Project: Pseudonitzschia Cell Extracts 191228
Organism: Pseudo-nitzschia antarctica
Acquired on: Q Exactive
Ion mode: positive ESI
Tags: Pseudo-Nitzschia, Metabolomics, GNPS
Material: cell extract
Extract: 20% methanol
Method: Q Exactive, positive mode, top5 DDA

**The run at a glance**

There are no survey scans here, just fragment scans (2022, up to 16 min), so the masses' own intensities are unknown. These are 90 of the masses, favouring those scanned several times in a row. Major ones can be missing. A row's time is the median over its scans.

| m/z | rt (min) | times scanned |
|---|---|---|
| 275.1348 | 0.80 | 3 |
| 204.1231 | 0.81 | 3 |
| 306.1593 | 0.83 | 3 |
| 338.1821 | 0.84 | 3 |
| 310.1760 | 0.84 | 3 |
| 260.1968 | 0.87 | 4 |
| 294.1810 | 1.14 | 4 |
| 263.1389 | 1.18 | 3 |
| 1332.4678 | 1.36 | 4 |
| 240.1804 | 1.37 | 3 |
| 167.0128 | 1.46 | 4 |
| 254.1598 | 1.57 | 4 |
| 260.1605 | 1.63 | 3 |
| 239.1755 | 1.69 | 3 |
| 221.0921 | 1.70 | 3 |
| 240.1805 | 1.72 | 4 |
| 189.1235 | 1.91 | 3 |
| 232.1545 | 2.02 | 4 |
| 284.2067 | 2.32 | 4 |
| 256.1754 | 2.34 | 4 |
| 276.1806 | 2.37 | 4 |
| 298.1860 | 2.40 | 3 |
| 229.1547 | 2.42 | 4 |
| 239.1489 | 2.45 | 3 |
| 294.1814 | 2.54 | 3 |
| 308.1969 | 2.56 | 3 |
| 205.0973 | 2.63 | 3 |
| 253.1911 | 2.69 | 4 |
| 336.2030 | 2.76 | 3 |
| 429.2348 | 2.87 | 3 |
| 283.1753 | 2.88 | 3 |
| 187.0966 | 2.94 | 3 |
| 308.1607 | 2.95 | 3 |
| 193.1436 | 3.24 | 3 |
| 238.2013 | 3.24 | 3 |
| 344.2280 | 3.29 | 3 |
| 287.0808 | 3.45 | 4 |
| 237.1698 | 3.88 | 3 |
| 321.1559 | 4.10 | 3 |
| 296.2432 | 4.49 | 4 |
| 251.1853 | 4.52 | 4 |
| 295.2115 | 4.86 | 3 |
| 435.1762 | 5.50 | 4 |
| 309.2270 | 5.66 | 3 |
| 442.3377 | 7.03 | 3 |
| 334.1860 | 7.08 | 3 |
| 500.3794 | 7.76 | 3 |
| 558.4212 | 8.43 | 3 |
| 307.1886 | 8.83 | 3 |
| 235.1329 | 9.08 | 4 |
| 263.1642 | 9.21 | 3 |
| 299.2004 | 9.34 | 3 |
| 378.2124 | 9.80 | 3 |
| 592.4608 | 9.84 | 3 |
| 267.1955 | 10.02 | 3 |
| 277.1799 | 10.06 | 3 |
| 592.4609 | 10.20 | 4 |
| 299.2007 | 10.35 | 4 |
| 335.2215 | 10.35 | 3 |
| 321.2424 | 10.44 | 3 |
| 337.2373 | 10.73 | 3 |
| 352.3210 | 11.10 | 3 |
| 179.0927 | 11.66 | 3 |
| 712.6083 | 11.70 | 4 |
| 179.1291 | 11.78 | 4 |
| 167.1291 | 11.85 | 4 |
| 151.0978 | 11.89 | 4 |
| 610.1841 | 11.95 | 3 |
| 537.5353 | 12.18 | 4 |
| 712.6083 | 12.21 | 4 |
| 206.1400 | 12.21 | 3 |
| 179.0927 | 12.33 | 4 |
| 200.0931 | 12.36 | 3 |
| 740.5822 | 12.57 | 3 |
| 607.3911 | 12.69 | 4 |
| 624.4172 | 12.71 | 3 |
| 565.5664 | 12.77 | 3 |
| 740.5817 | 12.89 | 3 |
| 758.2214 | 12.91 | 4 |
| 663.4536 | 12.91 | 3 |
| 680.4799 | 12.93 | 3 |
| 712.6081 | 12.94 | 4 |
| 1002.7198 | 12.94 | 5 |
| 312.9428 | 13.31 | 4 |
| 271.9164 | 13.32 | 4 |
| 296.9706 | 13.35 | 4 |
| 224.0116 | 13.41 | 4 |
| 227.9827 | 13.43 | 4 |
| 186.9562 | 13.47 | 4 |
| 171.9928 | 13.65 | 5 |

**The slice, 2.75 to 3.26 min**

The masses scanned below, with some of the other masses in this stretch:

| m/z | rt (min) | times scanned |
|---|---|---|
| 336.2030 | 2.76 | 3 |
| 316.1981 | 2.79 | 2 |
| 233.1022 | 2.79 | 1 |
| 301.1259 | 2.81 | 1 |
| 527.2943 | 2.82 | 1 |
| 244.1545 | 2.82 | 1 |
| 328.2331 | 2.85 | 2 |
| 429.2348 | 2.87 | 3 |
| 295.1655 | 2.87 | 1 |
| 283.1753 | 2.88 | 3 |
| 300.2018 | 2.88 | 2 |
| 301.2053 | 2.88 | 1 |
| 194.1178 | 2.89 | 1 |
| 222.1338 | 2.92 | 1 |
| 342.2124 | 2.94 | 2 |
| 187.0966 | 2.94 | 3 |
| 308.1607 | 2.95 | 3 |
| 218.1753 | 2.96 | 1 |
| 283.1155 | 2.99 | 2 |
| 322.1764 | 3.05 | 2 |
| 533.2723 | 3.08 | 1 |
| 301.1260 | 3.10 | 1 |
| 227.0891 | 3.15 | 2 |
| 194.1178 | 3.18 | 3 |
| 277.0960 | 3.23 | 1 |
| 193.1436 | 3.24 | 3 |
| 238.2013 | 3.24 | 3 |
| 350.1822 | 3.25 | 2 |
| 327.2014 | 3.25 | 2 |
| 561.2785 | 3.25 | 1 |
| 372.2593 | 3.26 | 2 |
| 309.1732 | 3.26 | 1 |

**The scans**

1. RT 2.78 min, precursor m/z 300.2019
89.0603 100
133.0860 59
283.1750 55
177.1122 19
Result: Best structure, with high confidence: Hexaethylene glycol, OCCOCCOCCOCCOCCOCCO (C12H26O7, [M+NH4]+).
Chance of each structure for C12H26O7 [M+NH4]+: 0.95 Hexaethylene glycol, OCCOCCOCCOCCOCCOCCO; 0.05 none of these
Annotated peaks: 89.0603 C4H9O2+ (*CCOCCO); 133.0860 C6H13O3+ (*CCOCCOCCO); 283.1750 C12H27O7+ (loss of NH3)

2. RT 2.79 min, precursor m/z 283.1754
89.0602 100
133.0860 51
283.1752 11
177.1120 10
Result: Elutes with scan 1, and together they fit one molecule, C12H26O7, as [M+NH4]+ there and [M+H]+ here. [M+H]+, C12H26O7, OCCOCCOCCOCCOCCOCCO, Hexaethylene glycol [level 2].
Annotated peaks: 89.0602 C4H9O2+ (*CCOCCO); 133.0860 C6H13O3+ (*CCOCCOCCO); 177.1120 C8H17O4+ (*CCOCCOCCOCCO); 283.1752 precursor

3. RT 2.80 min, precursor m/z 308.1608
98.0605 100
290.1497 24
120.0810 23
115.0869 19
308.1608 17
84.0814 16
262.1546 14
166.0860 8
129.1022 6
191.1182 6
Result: C15H22N3O4+; most likely C15H21N3O4 as [M+H]+. No structure assigned.
Annotated peaks: 84.0814 C5H10N+; 98.0605 C5H8NO+; 115.0869 C5H11N2O+; 120.0810 C8H10N+; 129.1022 C6H13N2O+; 166.0860 C9H12NO2+; 191.1182 C11H15N2O+; 308.1608 precursor

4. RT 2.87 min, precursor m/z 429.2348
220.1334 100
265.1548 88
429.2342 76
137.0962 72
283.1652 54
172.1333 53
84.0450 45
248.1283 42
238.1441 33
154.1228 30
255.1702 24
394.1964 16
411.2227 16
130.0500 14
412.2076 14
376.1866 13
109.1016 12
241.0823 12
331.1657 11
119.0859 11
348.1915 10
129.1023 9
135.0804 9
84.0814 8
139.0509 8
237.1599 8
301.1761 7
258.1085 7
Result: C19H33N4O7+; most likely C19H32N4O7 as [M+H]+. No structure assigned.
Annotated peaks: 84.0450 C4H6NO+; 84.0814 C5H10N+; 109.1016 C8H13+; 119.0859 C9H11+; 129.1023 C6H13N2O+; 130.0500 C5H8NO3+; 135.0804 C9H11O+; 137.0962 C9H13O+; 139.0509 C6H7N2O2+; 154.1228 C9H16NO+; 172.1333 C9H18NO2+; 220.1334 C13H18NO2+; 237.1599 C13H21N2O2+; 238.1441 C13H20NO3+; 241.0823 C10H13N2O5+; 248.1283 C14H18NO3+; 255.1702 C13H23N2O3+; 258.1085 C10H16N3O5+; 265.1548 C14H21N2O3+; 283.1652 C14H23N2O4+; 301.1761 C14H25N2O5+; 331.1657 C18H23N2O4+; 376.1866 C19H26N3O5+ (loss of 2 H2O + NH3); 429.2342 precursor

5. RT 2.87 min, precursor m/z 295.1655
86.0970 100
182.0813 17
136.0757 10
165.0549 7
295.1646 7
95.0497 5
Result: Tentatively H-Leu-Tyr-OH, CC(C)CC(N)C(=O)NC(Cc1ccc(O)cc1)C(=O)O or a related isomer (C15H22N2O4, [M+H]+).
Annotated peaks: 86.0970 C5H12N+; 95.0497 C6H7O+; 136.0757 C8H10NO+; 165.0549 C9H9O3+; 182.0813 C9H12NO3+; 295.1646 precursor

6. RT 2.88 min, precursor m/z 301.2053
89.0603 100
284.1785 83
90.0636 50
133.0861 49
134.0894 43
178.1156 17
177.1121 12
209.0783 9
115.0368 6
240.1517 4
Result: Ion formula probably C12H30NO7+. The selected precursor is its M+1 isotope peak.

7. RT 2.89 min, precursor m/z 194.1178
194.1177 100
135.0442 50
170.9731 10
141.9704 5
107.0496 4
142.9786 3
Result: The ion is C11H16NO2+.
Annotated peaks: 107.0496 C7H7O+ (loss of C4H9NO); 135.0442 C8H7O2+ (loss of C3H9N); 194.1177 precursor

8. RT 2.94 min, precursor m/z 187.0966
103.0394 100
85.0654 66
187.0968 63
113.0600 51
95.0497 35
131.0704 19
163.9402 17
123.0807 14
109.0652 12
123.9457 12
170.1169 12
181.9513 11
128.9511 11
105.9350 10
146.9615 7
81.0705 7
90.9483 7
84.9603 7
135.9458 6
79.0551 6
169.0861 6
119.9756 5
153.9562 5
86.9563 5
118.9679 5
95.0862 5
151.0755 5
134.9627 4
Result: The ion is C9H15O4+.
Annotated peaks: 79.0551 C6H7+; 81.0705 C6H9+; 85.0654 C5H9O+; 95.0497 C6H7O+ (loss of C3H8O3); 95.0862 C7H11+ (loss of C2H4O4); 103.0394 C4H7O3+ (loss of C5H8O); 109.0652 C7H9O+ (loss of C2H6O3); 113.0600 C6H9O2+ (loss of C3H6O2); 123.0807 C8H11O+ (loss of CH2O2 + H2O); 131.0704 C6H11O3+ (loss of C3H4O); 151.0755 C9H11O2+ (loss of 2 H2O); 169.0861 C9H13O3+ (loss of H2O); 187.0968 precursor

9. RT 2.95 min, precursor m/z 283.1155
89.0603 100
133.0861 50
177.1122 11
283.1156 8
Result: Ion formula probably C12H20NaO6+.
Annotated peaks: 89.0603 C4H9O2+; 133.0861 C6H13O3+; 177.1122 C8H17O4+; 283.1156 precursor

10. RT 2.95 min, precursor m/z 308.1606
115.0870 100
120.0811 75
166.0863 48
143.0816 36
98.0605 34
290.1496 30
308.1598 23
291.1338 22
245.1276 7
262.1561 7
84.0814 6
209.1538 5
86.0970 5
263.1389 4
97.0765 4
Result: C15H22N3O4+; most likely C15H21N3O4 as [M+H]+. No structure assigned.
Annotated peaks: 84.0814 C5H10N+; 86.0970 C5H12N+; 97.0765 C5H9N2+; 98.0605 C5H8NO+; 115.0870 C5H11N2O+; 120.0811 C8H10N+; 143.0816 C6H11N2O2+; 166.0863 C9H12NO2+; 209.1538 C13H21O2+ (loss of C2HN3O2); 262.1561 C14H20N3O2+ (loss of CH2O2); 263.1389 C14H19N2O3+ (loss of CH3NO); 291.1338 C15H19N2O4+ (loss of NH3); 308.1598 precursor

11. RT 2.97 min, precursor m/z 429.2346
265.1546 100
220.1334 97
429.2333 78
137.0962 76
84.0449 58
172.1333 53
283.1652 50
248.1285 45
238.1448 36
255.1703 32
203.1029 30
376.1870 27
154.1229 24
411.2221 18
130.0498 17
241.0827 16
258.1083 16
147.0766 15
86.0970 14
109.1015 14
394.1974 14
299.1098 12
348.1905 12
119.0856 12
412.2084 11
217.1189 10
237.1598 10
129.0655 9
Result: C19H33N4O7+; most likely C19H32N4O7 as [M+H]+. No structure assigned. Class: Carboxylic acids and derivatives.
Annotated peaks: 84.0449 C4H6NO+; 86.0970 C5H12N+; 109.1015 C8H13+; 119.0856 C9H11+; 129.0655 C5H9N2O2+; 130.0498 C5H8NO3+; 137.0962 C9H13O+; 147.0766 C5H11N2O3+; 154.1229 C9H16NO+; 172.1333 C9H18NO2+; 203.1029 C8H15N2O4+; 217.1189 C9H17N2O4+; 220.1334 C13H18NO2+; 237.1598 C13H21N2O2+; 238.1448 C13H20NO3+; 241.0827 C10H13N2O5+; 248.1285 C14H18NO3+; 255.1703 C13H23N2O3+; 258.1083 C10H16N3O5+; 265.1546 C14H21N2O3+; 283.1652 C14H23N2O4+; 376.1870 C19H26N3O5+ (loss of 2 H2O + NH3); 394.1974 C19H28N3O6+ (loss of H2O + NH3); 412.2084 C19H30N3O7+ (loss of NH3); 429.2333 precursor

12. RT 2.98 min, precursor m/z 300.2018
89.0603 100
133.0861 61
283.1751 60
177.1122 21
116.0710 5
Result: Best structure, with high confidence: Hexaethylene glycol, OCCOCCOCCOCCOCCOCCO (C12H26O7, [M+NH4]+).
Chance of each structure for C12H26O7 [M+NH4]+: 0.94 Hexaethylene glycol, OCCOCCOCCOCCOCCOCCO; 0.06 none of these
Annotated peaks: 89.0603 C4H9O2+ (*CCOCCO); 133.0861 C6H13O3+ (*CCOCCOCCO); 283.1751 C12H27O7+ (loss of NH3)

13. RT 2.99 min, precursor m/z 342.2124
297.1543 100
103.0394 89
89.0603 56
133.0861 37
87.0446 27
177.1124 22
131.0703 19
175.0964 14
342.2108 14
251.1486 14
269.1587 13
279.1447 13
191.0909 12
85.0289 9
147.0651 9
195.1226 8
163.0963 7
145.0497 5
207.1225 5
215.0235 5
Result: Tentatively CCOC(=O)COCCOCCOCCOCCOCCO or a related isomer (C14H28O8, [M+NH4]+).
Chance of each structure for C14H28O8 [M+NH4]+: 0.42 CCOC(=O)COCCOCCOCCOCCOCCO; 0.58 none of these
Annotated peaks: 85.0289 C4H5O2+; 87.0446 C4H7O2+; 89.0603 C4H9O2+; 103.0394 C4H7O3+; 131.0703 C6H11O3+; 133.0861 C6H13O3+; 145.0497 C6H9O4+; 147.0651 C6H11O4+; 163.0963 C7H15O4+; 175.0964 C8H15O4+; 177.1124 C8H17O4+; 195.1226 C8H19O5+; 207.1225 C9H19O5+; 279.1447 C12H23O7+; 297.1543 C12H25O8+ (loss of C2H7N); 342.2108 precursor

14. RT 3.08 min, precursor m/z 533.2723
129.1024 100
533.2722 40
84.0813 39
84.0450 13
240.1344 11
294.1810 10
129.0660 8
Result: C25H37N6O7+; most likely C25H36N6O7 as [M+H]+. No structure assigned.
Chance of each structure for C25H36N6O7 [M+H]+: 0.21 NCCCCC(NC(=O)C(CCC(N)=O)NC(=O)C1CCC(=O)N1)C(=O)NC(Cc1ccccc1)C(=O)O (in silico); 0.79 none of these
Annotated peaks: 84.0450 C4H6NO+; 84.0813 C5H10N+; 129.0660 C5H9N2O2+; 129.1024 C6H13N2O+; 240.1344 C11H18N3O3+; 294.1810 C13H22N6O2+•; 533.2722 precursor

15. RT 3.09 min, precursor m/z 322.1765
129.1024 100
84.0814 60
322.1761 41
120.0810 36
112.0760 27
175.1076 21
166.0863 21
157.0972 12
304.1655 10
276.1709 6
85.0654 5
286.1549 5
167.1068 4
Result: C16H24N3O4+; most likely C16H23N3O4 as [M+H]+. No structure assigned.
Chance of each structure for C16H23N3O4 [M+H]+: 0.12 NCCCCC(NC=O)C(=O)NC(Cc1ccccc1)C(=O)O (in silico); 0.88 none of these
Annotated peaks: 84.0814 C5H10N+; 85.0654 C5H9O+; 112.0760 C6H10NO+; 120.0810 C8H10N+; 129.1024 C6H13N2O+; 157.0972 C7H13N2O2+; 166.0863 C9H12NO2+; 167.1068 C10H15O2+; 175.1076 C7H15N2O3+; 276.1709 C15H22N3O2+ (loss of CH2O2); 286.1549 C16H20N3O2+ (loss of 2 H2O); 304.1655 C16H22N3O3+ (loss of H2O); 322.1761 precursor

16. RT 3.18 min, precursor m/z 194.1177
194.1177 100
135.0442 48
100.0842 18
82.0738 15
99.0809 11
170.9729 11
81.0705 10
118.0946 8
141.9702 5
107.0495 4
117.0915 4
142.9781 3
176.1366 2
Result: The ion is C11H16NO2+.
Annotated peaks: 81.0705 C6H9+; 99.0809 C6H11O+ (loss of C5H5NO); 107.0495 C7H7O+ (loss of C4H9NO); 117.0915 C6H13O2+ (loss of C5H3N); 135.0442 C8H7O2+ (loss of C3H9N); 194.1177 precursor

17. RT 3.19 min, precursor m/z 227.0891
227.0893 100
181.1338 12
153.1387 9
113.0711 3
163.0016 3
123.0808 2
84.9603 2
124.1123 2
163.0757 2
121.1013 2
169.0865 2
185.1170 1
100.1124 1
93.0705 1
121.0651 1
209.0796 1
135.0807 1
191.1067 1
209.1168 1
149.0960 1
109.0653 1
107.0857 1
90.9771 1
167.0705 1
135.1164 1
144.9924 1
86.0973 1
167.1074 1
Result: Ion formula probably C9H16NaO5+. This spectrum alone may not be enough to confirm it.

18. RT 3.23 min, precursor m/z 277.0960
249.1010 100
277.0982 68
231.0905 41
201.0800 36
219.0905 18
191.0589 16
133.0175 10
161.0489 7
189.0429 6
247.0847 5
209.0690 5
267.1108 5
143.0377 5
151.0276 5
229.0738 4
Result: Reads as calcium adduct ion (CaC10H21O6+).

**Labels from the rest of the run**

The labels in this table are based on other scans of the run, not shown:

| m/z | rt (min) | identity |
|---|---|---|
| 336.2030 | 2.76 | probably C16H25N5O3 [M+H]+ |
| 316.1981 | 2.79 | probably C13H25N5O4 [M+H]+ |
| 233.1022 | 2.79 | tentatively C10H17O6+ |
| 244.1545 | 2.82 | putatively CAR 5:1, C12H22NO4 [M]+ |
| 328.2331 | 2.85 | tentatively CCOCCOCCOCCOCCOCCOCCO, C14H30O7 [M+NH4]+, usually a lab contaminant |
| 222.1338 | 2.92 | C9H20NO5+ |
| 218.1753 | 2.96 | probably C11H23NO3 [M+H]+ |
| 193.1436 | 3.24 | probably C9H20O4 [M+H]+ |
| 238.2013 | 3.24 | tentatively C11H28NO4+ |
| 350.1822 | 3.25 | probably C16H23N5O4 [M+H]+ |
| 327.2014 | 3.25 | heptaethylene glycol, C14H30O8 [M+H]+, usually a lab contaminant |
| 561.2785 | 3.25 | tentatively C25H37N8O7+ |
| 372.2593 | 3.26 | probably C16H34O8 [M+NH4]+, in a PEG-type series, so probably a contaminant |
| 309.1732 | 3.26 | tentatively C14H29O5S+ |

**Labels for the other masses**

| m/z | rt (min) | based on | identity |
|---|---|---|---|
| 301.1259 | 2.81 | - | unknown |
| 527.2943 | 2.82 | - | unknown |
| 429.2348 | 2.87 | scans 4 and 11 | probably C19H32N4O7 [M+H]+ |
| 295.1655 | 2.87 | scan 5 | tentatively H-Leu-Tyr-OH or an isomer, C15H22N2O4 [M+H]+ |
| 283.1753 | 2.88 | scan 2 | putatively Hexaethylene glycol, C12H26O7 [M+H]+, usually a lab contaminant |
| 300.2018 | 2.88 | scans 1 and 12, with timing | probably [M+NH4]+ of the molecule that gives 283.1753 (putatively Hexaethylene glycol), usually a lab contaminant |
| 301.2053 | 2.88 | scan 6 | perhaps an isotope peak of C12H30NO7+ |
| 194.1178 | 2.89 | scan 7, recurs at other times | C11H16NO2+ (perhaps background, or a peak's tail) |
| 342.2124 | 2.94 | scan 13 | tentatively CCOC(=O)COCCOCCOCCOCCOCCO or an isomer, C14H28O8 [M+NH4]+, usually a lab contaminant |
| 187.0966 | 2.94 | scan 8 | C9H15O4+ |
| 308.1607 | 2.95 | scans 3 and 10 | probably C15H21N3O4 [M+H]+ |
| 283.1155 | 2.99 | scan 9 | tentatively C12H20NaO6+ |
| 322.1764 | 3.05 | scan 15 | probably C16H23N3O4 [M+H]+ |
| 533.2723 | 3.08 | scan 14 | probably C25H36N6O7 [M+H]+ |
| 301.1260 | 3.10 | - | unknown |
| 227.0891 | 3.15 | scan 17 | tentatively C9H16NaO5+ |
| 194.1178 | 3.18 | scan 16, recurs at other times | C11H16NO2+ (perhaps background, or a peak's tail) |
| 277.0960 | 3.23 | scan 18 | probably a calcium adduct ion |

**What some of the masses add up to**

- At 2.88 min, 2 masses probably come from one molecule, putatively Hexaethylene glycol (C12H26O7), usually a lab contaminant: 283.1753 [M+H]+ and 300.2018 [M+NH4]+.